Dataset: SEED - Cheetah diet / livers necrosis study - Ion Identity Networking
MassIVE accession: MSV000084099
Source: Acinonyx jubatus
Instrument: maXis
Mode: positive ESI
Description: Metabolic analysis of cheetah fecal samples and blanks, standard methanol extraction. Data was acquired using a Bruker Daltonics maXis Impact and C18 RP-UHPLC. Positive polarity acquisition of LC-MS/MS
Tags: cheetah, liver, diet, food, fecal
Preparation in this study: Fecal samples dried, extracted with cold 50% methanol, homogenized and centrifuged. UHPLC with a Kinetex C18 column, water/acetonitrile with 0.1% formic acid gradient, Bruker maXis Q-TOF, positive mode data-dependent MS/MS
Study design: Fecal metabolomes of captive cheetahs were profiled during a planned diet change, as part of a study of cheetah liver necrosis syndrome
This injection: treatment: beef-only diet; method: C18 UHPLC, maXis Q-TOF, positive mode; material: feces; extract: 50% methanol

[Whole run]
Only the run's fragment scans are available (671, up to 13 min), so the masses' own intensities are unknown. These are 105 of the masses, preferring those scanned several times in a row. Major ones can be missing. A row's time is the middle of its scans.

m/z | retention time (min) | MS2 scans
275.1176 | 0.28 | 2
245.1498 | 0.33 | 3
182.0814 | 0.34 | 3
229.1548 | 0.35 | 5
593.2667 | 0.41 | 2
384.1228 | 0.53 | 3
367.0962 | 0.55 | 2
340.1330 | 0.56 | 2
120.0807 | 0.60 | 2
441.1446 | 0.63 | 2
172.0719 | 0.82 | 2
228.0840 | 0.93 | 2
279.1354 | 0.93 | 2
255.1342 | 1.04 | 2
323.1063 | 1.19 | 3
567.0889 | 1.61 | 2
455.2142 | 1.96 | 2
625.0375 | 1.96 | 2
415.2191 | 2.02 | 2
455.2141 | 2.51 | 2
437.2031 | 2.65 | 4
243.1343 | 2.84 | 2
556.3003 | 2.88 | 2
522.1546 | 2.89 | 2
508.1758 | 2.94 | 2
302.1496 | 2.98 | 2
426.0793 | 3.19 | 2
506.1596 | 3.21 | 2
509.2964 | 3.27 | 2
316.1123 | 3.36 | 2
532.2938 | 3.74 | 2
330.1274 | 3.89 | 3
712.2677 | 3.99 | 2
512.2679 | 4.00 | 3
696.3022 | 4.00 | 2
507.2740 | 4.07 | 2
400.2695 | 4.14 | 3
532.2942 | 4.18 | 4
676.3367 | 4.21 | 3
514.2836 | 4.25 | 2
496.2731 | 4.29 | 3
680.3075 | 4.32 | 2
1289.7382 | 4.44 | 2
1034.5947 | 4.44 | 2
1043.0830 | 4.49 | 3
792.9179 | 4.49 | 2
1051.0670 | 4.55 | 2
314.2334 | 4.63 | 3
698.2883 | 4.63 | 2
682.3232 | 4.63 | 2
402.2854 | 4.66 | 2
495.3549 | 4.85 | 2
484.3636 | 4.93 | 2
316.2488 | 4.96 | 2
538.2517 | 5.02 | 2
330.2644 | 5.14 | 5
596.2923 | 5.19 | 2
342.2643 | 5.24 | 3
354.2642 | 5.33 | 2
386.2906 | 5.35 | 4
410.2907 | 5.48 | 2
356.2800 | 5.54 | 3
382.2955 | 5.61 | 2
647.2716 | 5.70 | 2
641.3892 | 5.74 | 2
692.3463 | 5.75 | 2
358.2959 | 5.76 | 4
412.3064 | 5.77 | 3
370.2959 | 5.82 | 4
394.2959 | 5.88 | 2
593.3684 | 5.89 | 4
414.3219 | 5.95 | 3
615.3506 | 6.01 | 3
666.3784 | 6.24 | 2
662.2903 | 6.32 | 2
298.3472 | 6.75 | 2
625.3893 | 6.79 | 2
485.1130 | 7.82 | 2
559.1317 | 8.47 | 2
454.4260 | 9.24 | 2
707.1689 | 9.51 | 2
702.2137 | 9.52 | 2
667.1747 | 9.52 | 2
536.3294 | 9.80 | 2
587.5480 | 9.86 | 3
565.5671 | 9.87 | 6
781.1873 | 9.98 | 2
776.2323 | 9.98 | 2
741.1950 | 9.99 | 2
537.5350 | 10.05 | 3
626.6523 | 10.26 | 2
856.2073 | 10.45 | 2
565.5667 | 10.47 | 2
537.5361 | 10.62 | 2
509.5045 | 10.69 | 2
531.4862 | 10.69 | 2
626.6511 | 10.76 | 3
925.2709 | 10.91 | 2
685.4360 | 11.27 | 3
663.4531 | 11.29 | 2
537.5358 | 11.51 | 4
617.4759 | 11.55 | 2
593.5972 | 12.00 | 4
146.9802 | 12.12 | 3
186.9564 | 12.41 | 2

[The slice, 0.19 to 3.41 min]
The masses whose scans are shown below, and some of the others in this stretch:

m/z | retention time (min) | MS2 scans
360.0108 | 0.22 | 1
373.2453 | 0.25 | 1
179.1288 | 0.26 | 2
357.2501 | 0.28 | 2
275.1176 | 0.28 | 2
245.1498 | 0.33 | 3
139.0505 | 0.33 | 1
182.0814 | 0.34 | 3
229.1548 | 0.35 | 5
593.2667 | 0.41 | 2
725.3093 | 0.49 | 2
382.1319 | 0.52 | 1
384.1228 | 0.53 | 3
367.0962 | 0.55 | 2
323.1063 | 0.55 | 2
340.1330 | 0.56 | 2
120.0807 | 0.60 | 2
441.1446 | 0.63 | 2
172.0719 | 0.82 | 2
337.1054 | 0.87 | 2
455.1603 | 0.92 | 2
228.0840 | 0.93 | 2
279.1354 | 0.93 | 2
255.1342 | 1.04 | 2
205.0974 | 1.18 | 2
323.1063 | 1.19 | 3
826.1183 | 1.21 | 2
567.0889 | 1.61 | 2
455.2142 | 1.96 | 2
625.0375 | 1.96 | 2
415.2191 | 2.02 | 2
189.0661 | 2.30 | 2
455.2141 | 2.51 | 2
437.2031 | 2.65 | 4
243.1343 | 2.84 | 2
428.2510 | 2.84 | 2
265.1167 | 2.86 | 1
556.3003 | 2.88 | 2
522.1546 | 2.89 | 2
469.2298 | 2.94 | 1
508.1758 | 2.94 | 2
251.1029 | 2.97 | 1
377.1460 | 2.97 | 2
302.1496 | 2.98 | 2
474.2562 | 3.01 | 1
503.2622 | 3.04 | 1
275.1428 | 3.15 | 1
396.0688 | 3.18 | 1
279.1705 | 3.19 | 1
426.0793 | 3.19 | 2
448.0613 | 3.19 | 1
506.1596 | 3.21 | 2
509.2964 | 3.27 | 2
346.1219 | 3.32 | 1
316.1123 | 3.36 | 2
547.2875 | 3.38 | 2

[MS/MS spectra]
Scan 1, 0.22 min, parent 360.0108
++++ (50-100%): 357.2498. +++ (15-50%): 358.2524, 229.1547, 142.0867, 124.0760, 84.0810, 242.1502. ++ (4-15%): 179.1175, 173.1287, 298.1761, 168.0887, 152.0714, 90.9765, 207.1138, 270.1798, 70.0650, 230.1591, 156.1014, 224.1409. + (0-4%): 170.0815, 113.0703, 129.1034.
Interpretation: Reads as inorganic or metal-containing ion. A better scan would help confirm this.

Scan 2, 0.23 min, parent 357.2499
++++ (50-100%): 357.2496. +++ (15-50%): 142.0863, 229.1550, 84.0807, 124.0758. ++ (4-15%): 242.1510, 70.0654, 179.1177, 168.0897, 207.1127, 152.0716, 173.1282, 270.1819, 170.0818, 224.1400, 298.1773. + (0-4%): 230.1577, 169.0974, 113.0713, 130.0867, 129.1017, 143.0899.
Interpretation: Tentative composition C17H33N4O4+. The call may need more than this one scan.
Fragment ions:
- 70.0654 = C4H8N+
- 84.0807 = C5H10N+
- 113.0713 = C5H9N2O+
- 124.0758 = C7H10NO+
- 129.1017 = C6H13N2O+
- 130.0867 = C6H12NO2+
- 142.0863 = C7H12NO2+
- 168.0897 = C8H12N2O2+•
- 169.0974 = C8H13N2O2+
- 170.0818 = C8H12NO3+
- 173.1282 = C8H17N2O2+
- 179.1177 = C10H15N2O+
- 224.1400 = C11H18N3O2+
- 229.1550 = C11H21N2O3+
- 270.1819 = C13H24N3O3+ loss of C4H9NO
- 298.1773 = C14H24N3O4+ loss of C3H9N
- 357.2496 = C17H33N4O4+ precursor

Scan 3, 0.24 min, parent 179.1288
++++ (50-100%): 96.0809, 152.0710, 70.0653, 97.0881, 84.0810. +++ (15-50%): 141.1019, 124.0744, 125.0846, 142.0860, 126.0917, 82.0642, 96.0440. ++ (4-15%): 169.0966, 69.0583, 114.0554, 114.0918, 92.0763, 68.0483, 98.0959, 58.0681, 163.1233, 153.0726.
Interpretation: Tentative composition C9H15N4+. The call may need more than this one scan.
Fragment ions:
- 70.0653 = C4H8N+
- 82.0642 = C5H8N+ loss of C4H7N3
- 84.0810 = C5H10N+ loss of C4H5N3
- 96.0809 = C6H10N+ loss of C3H5N3
- 98.0959 = C6H12N+ loss of C3H3N3
- 124.0744 = C5H8N4+•

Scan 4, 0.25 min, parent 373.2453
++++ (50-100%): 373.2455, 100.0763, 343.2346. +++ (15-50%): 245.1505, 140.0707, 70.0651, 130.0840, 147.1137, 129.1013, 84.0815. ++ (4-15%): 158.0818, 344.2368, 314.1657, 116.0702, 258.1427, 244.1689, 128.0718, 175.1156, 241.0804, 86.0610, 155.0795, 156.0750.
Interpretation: Composition C17H33N4O5+; not identified further. A better scan would help confirm this.
Fragment ions:
- 70.0651 = C4H8N+
- 84.0815 = C5H10N+
- 100.0763 = C5H10NO+
- 116.0702 = C5H10NO2+
- 129.1013 = C6H13N2O+
- 140.0707 = C7H10NO2+
- 158.0818 = C7H12NO3+
- 244.1689 = C16H22NO+
- 245.1505 = C11H21N2O4+
- 343.2346 = C16H31N4O4+ loss of CH2O
- 373.2455 = C17H33N4O5+ precursor

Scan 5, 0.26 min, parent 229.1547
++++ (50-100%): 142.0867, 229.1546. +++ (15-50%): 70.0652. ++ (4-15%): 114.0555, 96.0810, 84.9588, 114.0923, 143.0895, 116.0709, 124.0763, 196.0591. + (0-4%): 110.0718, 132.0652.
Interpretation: [M]+ of C11H21N2O3; best candidate, uncertain: Tmap, CC(C(=O)N1CCCC1C(=O)[O-])[N+](C)(C)C.
Fragment ions:
- 70.0652 = C4H8N+
- 96.0810 = C6H10N+
- 114.0555 = C5H8NO2+
- 116.0709 = C5H10NO2+
- 124.0763 = C7H10NO+
- 142.0867 = C7H12NO2+ loss of C4H9NO
- 229.1546 = C11H21N2O3+ precursor
Candidates, with the chance of each:
- 0.66 Tmap, CC(C(=O)N1CCCC1C(=O)[O-])[N+](C)(C)C as [M]+
- 0.03 C[N+](C)(C)CCC(=O)N1CCCC1C(=O)O as [M]+ (in silico)
- 0.31 none of these

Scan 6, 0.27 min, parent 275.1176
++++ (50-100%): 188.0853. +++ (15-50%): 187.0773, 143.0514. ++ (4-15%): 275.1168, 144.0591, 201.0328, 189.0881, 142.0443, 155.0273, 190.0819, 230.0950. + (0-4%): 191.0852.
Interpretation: Candidate ion formulas, none certain: C10H19N4O3S+, score 0.36.

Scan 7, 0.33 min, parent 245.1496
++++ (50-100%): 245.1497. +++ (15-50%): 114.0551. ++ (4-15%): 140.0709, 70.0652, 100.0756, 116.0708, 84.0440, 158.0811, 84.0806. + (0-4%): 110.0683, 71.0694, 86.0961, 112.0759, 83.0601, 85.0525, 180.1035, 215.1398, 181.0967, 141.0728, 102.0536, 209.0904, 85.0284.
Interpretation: Ion C11H21N2O4+, likely [M]+ of C11H21N2O4; structure open. Class: Carboxylic acids and derivatives.
Fragment ions:
- 70.0652 = C4H8N+
- 83.0601 = C4H7N2+
- 84.0440 = C4H6NO+
- 84.0806 = C5H10N+
- 85.0284 = C4H5O2+
- 86.0961 = C5H12N+
- 100.0756 = C5H10NO+
- 112.0759 = C6H10NO+
- 114.0551 = C5H8NO2+
- 116.0708 = C5H10NO2+
- 140.0709 = C7H10NO2+
- 158.0811 = C7H12NO3+ loss of C4H9NO
- 181.0967 = C9H13N2O2+
- 215.1398 = C10H19N2O3+ loss of CH2O
- 245.1497 = C11H21N2O4+ precursor
Candidates for C11H21N2O4 [M]+, with the chance of each:
- 0.18 C[N+](C)(C)C(CO)C(=O)N1CCCC1C(=O)O (in silico)
- 0.82 none of these

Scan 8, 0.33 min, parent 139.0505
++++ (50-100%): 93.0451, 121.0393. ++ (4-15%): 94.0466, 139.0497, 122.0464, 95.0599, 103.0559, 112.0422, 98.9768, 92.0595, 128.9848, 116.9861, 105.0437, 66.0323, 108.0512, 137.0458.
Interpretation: [M+H]+ of C6H6N2O2, probably Urocanic acid, O=C(O)C=Cc1cnc[nH]1. Class: Azoles. A better scan would help confirm this.
Fragment ions:
- 93.0451 = C5H5N2+ loss of CH2O2
- 95.0599 = C5H7N2+ loss of CO2
- 121.0393 = C6H5N2O+ loss of H2O
Candidates for C6H6N2O2 [M+H]+, with the chance of each:
- 0.78 Urocanic acid, O=C(O)C=Cc1cnc[nH]1
- 0.06 2-(1H-pyrimidin-6-ylidene)acetic acid, O=C(O)C=C1C=CN=CN1
- 0.16 none of these

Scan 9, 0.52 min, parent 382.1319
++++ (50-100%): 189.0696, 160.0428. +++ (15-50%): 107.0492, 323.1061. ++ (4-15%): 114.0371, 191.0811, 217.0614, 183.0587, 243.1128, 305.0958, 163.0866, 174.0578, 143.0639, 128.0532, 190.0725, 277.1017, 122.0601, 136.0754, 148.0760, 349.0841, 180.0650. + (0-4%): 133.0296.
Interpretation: Low-mass fragments fit 122.0601 C7H8NO+, 107.0492 C7H7O+.

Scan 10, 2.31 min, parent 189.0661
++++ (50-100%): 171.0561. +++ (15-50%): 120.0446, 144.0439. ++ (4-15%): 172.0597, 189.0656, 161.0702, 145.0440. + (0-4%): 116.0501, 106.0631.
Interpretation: Tentative composition C10H9N2O2+. The call may need more than this one scan.
Fragment ions:
- 120.0446 = C7H6NO+ loss of C3H3NO
- 144.0439 = C9H6NO+ loss of CH3NO
- 161.0702 = C9H9N2O+ loss of CO
- 171.0561 = C10H7N2O+ loss of H2O
- 189.0656 = C10H9N2O2+ precursor

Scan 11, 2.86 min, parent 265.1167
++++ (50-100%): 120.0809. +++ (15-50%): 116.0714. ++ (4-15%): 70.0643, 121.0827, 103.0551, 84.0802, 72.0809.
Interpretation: Composition C11H18N2NaO4+; not identified further. Class: Carboxylic acids and derivatives. This ion alone may not settle the call.
Fragment ions:
- 70.0643 = C4H8N+
- 72.0809 = C4H10N+
- 84.0802 = C5H10N+
- 103.0551 = C8H7+
- 116.0714 = C5H10NO2+
- 120.0809 = C8H10N+

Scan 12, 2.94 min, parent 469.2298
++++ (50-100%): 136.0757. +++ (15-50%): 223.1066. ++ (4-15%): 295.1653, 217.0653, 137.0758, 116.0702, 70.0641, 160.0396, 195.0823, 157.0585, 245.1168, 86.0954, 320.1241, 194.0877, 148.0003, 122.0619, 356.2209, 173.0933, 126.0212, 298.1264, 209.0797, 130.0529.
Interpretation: Ion C21H33N4O8+, likely [M+H]+ of C21H32N4O8; structure open. Class: Polypeptides.
Fragment ions:
- 70.0641 = C4H8N+
- 86.0954 = C5H12N+
- 116.0702 = C5H10NO2+
- 136.0757 = C8H10NO+
- 160.0396 = C9H6NO2+
- 217.0653 = C16H9O+
- 223.1066 = C11H15N2O3+
- 245.1168 = C15H17O3+
- 295.1653 = C15H23N2O4+
- 320.1241 = C15H18N3O5+

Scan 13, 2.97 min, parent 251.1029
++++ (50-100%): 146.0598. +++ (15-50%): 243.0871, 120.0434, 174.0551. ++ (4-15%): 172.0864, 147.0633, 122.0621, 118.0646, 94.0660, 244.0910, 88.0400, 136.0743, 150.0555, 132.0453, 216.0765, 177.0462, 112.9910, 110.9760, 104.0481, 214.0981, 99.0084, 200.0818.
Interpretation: Ion C12H15N2O4+, likely [M+H]+ of C12H14N2O4; structure open. Class: Organooxygen compounds.
Fragment ions:
- 88.0400 = C3H6NO2+
- 94.0660 = C6H8N+
- 99.0084 = C4H3O3+
- 118.0646 = C8H8N+
- 120.0434 = C7H6NO+
- 146.0598 = C9H8NO+
- 150.0555 = C8H8NO2+
- 174.0551 = C10H8NO2+ loss of C2H7NO2
Candidates for C12H14N2O4 [M+H]+, with the chance of each:
- 0.18 2-acetamido-4-(2-aminophenyl)-4-oxobutanoic acid, CC(=O)NC(CC(=O)c1ccccc1N)C(=O)O
- 0.04 4-(2-acetamidophenyl)-2-amino-4-oxobutanoic acid, CC(=O)Nc1ccccc1C(=O)CC(N)C(=O)O
- 0.78 none of these

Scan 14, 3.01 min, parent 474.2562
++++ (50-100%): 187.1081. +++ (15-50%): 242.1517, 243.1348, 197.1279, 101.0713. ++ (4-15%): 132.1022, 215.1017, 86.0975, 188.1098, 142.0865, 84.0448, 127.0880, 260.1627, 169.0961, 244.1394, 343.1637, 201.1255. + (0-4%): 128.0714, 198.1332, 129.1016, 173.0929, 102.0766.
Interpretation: Ion C20H36N5O8+, likely [M+H]+ of C20H35N5O8; structure open.
Fragment ions:
- 84.0448 = C4H6NO+
- 101.0713 = C4H9N2O+
- 132.1022 = C6H14NO2+
- 142.0865 = C7H12NO2+
- 187.1081 = C8H15N2O3+
- 197.1279 = C10H17N2O2+
- 215.1017 = C9H15N2O4+
- 243.1348 = C11H19N2O4+

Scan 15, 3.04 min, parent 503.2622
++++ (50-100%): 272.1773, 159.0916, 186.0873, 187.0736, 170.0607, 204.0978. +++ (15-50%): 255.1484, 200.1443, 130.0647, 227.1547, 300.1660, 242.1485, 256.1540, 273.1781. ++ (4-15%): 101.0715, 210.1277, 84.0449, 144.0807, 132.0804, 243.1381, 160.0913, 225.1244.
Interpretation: Ion C24H35N6O6+, likely [M+H]+ of C24H34N6O6; structure open. Class: Polypeptides.
Fragment ions:
- 84.0449 = C4H6NO+
- 101.0715 = C4H9N2O+
- 130.0647 = C9H8N+
- 132.0804 = C9H10N+
- 144.0807 = C10H10N+
- 159.0916 = C10H11N2+
- 170.0607 = C11H8NO+
- 186.0873 = C7H12N3O3+
- 187.0736 = C10H9N3O+•
- 204.0978 = C7H14N3O4+
- 210.1277 = C15H16N+
- 227.1547 = C15H19N2+
- 242.1485 = C9H18N6O2+•
- 243.1381 = C16H19O2+
- 255.1484 = C16H19N2O+
- 272.1773 = C18H24O2+•
- 300.1660 = C12H22N5O4+
Candidates for C24H34N6O6 [M+H]+, with the chance of each:
- 0.14 CC(C)CC(NC(=O)C(N)Cc1c[nH]c2ccccc12)C(=O)NC(CCC(N)=O)C(=O)NCC(=O)O (in silico)
- 0.05 CCC(C)C(NC(=O)C(N)Cc1c[nH]c2ccccc12)C(=O)NC(CCC(N)=O)C(=O)NCC(=O)O (in silico)
- 0.81 none of these

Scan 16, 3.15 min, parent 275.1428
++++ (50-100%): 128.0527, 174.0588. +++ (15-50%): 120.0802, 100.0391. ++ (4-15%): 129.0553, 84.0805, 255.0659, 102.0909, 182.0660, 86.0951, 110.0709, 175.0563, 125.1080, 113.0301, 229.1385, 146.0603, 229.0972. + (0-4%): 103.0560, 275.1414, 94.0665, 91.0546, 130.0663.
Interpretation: Formula only (level 4): C12H22N2O3S, [M+H]+.
Fragment ions:
- 84.0805 = C5H10N+
- 100.0391 = C4H6NO2+
- 102.0909 = C5H12NO+
- 120.0802 = C8H10N+
- 125.1080 = C7H13N2+
- 128.0527 = C6H10NS+
- 146.0603 = C9H8NO+
- 174.0588 = C7H12NO2S+
- 275.1414 = C12H23N2O3S+ precursor

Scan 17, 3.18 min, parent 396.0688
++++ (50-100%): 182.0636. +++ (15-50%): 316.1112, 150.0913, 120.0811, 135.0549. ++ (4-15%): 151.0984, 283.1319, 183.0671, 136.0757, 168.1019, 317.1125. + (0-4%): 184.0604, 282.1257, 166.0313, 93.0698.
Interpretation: Ion C16H18N3O5S2+, likely [M+H]+ of C16H17N3O5S2; structure open.
Fragment ions:
- 120.0811 = C8H10N+
- 135.0549 = C7H7N2O+
- 136.0757 = C8H10NO+
- 150.0913 = C9H12NO+
- 151.0984 = C9H13NO+•
- 168.1019 = C9H14NO2+
- 182.0636 = C9H12NOS+
- 283.1319 = C16H17N3O2+•
- 316.1112 = C16H18N3O2S+ loss of SO3
Candidates for C16H17N3O5S2 [M+H]+, with the chance of each:
- 0.22 COc1c(C)cnc(CSc2nc3ccc(OS(=O)(=O)O)cc3[nH]2)c1C (in silico)
- 0.78 none of these

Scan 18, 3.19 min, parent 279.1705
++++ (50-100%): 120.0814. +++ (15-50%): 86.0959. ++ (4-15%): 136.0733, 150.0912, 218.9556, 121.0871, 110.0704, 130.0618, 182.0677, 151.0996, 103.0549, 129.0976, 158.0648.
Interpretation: Ion C15H23N2O3+, likely [M+H]+ of C15H22N2O3; structure open.
Fragment ions:
- 86.0959 = C5H12N+
- 103.0549 = C8H7+
- 120.0814 = C8H10N+
- 150.0912 = C9H12NO+
Candidates for C15H22N2O3 [M+H]+, with the chance of each:
- 0.13 H-Phe-Leu-OH, CC(C)CC(NC(=O)C(N)Cc1ccccc1)C(=O)O
- 0.04 H-Ile-Phe, CCC(C)C(N)C(=O)NC(Cc1ccccc1)C(=O)O
- 0.04 Phenylalanylisoleucine, CCC(C)C(NC(=O)C(N)Cc1ccccc1)C(=O)O
- 0.79 none of these

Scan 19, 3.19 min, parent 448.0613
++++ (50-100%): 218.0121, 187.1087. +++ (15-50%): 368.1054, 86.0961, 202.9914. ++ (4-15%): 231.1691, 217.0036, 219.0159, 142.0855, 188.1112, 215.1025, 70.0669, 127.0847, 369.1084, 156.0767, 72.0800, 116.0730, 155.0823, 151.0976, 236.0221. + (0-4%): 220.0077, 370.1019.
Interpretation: Ion C17H19N3NaO6S2+, likely [M+Na]+ of C17H19N3O6S2; structure open.
Fragment ions:
- 72.0800 = C4H10N+
- 86.0961 = C5H12N+
- 127.0847 = C4H12N2NaO+
- 142.0855 = C7H12NO2+
- 156.0767 = C6H10N3O2+
- 187.1087 = C11H16NaO+
- 215.1025 = C9H15N2O4+
- 217.0036 = C8H6N2NaO2S+
- 218.0121 = C7H8NO5S+
- 368.1054 = C17H19N3NaO3S+ loss of SO3

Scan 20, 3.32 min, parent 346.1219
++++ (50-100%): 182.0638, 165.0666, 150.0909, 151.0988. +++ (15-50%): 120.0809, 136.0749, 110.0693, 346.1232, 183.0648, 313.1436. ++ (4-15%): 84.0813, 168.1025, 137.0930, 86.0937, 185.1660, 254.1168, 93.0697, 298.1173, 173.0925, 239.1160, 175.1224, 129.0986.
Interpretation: Ion C17H20N3O3S+, likely [M+H]+ of C17H19N3O3S; structure open. Class: Benzimidazoles.
Fragment ions:
- 84.0813 = C5H10N+
- 93.0697 = C7H9+
- 120.0809 = C8H10N+
- 136.0749 = C8H10NO+
- 150.0909 = C9H12NO+
- 151.0988 = C9H13NO+•
- 165.0666 = C8H9N2O2+
- 168.1025 = C9H14NO2+
- 173.0925 = C7H13N2O3+
- 175.1224 = C11H15N2+
- 182.0638 = C9H12NOS+
- 254.1168 = C16H16NO2+ loss of CH4N2OS
- 298.1173 = C16H16N3O3+ loss of CH4S
- 346.1232 = C17H20N3O3S+ precursor
Candidates for C17H19N3O3S [M+H]+, with the chance of each:
- 0.08 COc1cc2[nH]c(SCc3ncc(C)c(OC)c3C)nc2cc1O (in silico)
- 0.06 COc1ccc2c(c1)N=C(SCc1ncc(C)c(OC)c1C)[NH+]2[O-]
- 0.03 COc1ccc2nc(SCc3ncc(C)c(OC)c3C)[nH]c2c1O (in silico)
- 0.83 none of these

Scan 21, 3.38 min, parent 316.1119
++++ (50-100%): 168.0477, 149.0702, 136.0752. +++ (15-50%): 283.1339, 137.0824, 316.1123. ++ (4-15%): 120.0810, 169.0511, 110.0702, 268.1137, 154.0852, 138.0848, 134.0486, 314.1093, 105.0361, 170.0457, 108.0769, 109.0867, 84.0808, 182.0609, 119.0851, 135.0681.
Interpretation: Omeprazole 4-desmethylthioether, COc1ccc2nc(SCc3[nH]cc(C)c(=O)c3C)[nH]c2c1; C16H17N3O2S, [M+H]+. No standard was run. Class: Benzimidazoles.
Fragment ions:
- 84.0808 = C5H10N+
- 105.0361 = C4H9OS+
- 110.0702 = C5H8N3+
- 119.0851 = C9H11+
- 120.0810 = C8H10N+
- 136.0752 = C8H10NO+ (piece *Cc1[nH]cc(C)c(=O)c1C)
- 149.0702 = C8H9N2O+ (piece *c1nc2ccc(OC)cc2[nH]1)
- 154.0852 = C8H12NO2+
- 168.0477 = C8H10NOS+ (piece *SCc1[nH]cc(C)c(=O)c1C)
Candidates for C16H17N3O2S [M+H]+, with the chance of each:
- 0.90 Omeprazole 4-desmethylthioether, COc1ccc2nc(SCc3[nH]cc(C)c(=O)c3C)[nH]c2c1
- 0.10 none of these

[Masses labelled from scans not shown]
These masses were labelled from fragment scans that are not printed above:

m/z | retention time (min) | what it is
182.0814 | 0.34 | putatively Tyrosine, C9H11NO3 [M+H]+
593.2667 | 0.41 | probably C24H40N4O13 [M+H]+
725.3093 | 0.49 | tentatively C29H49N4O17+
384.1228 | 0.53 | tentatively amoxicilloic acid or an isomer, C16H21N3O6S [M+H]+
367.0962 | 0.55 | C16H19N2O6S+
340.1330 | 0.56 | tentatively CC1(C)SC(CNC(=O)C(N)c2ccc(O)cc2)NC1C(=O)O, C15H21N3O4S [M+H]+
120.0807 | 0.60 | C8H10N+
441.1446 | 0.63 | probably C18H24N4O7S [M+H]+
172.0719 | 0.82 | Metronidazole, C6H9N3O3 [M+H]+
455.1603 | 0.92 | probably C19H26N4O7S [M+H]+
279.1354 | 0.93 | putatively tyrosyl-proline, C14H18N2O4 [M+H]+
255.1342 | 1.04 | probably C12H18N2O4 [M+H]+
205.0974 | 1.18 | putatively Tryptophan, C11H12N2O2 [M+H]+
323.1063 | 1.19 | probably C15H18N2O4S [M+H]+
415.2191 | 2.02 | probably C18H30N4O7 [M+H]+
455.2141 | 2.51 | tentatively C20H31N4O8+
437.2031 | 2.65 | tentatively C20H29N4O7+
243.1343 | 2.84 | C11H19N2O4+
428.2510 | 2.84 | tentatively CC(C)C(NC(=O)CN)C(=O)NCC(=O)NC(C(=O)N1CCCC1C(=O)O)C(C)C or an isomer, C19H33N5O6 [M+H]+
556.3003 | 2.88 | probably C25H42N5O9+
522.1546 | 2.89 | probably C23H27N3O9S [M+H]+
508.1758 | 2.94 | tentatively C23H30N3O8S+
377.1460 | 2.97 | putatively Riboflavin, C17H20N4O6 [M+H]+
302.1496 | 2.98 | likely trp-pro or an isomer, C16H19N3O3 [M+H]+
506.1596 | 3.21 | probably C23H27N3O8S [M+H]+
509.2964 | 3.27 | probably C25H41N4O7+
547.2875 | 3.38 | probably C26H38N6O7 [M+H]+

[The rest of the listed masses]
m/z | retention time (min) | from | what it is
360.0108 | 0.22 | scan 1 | probably an inorganic or metal-containing ion
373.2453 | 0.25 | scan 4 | probably C17H33N4O5+
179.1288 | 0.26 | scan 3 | tentatively C9H15N4+
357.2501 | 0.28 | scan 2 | tentatively C17H33N4O4+
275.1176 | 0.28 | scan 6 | not assigned
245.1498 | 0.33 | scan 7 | probably C11H21N2O4 [M]+
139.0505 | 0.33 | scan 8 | likely Urocanic acid, C6H6N2O2 [M+H]+
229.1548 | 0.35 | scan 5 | tentatively Tmap, C11H21N2O3 [M]+
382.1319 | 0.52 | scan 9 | not assigned
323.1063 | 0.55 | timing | probably [M+H-NH3]+ of the molecule that gives 340.1330 (tentatively CC1(C)SC(CNC(=O)C(N)c2ccc(O)cc2)NC1C(=O)O)
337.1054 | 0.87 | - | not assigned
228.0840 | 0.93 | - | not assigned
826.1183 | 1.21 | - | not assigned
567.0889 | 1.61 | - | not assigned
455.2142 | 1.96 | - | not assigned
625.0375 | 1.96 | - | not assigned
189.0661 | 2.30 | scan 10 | tentatively C10H9N2O2+
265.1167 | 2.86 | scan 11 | probably C11H18N2NaO4+
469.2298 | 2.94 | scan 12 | probably C21H32N4O8 [M+H]+
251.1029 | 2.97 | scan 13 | probably C12H14N2O4 [M+H]+
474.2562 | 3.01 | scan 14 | probably C20H35N5O8 [M+H]+
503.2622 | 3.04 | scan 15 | probably C24H34N6O6 [M+H]+
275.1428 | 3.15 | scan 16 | probably C12H22N2O3S [M+H]+
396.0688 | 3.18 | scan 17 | probably C16H17N3O5S2 [M+H]+
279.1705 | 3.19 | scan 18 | probably C15H22N2O3 [M+H]+
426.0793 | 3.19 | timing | probably [M+H]+ of the molecule that gives 448.0613 (C17H19N3O6S2)
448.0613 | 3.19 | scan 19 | probably C17H19N3O6S2 [M+Na]+
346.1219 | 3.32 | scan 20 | probably C17H19N3O3S [M+H]+
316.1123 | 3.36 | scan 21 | Omeprazole 4-desmethylthioether, C16H17N3O2S [M+H]+

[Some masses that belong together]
- At 0.56 min, 2 masses probably come from one molecule, tentatively CC1(C)SC(CNC(=O)C(N)c2ccc(O)cc2)NC1C(=O)O (C15H21N3O4S): 340.1330 [M+H]+ and 323.1063 [M+H-NH3]+.
- At 3.19 min, 2 masses probably come from one molecule, C17H19N3O6S2: 448.0613 [M+Na]+ and 426.0793 [M+H]+.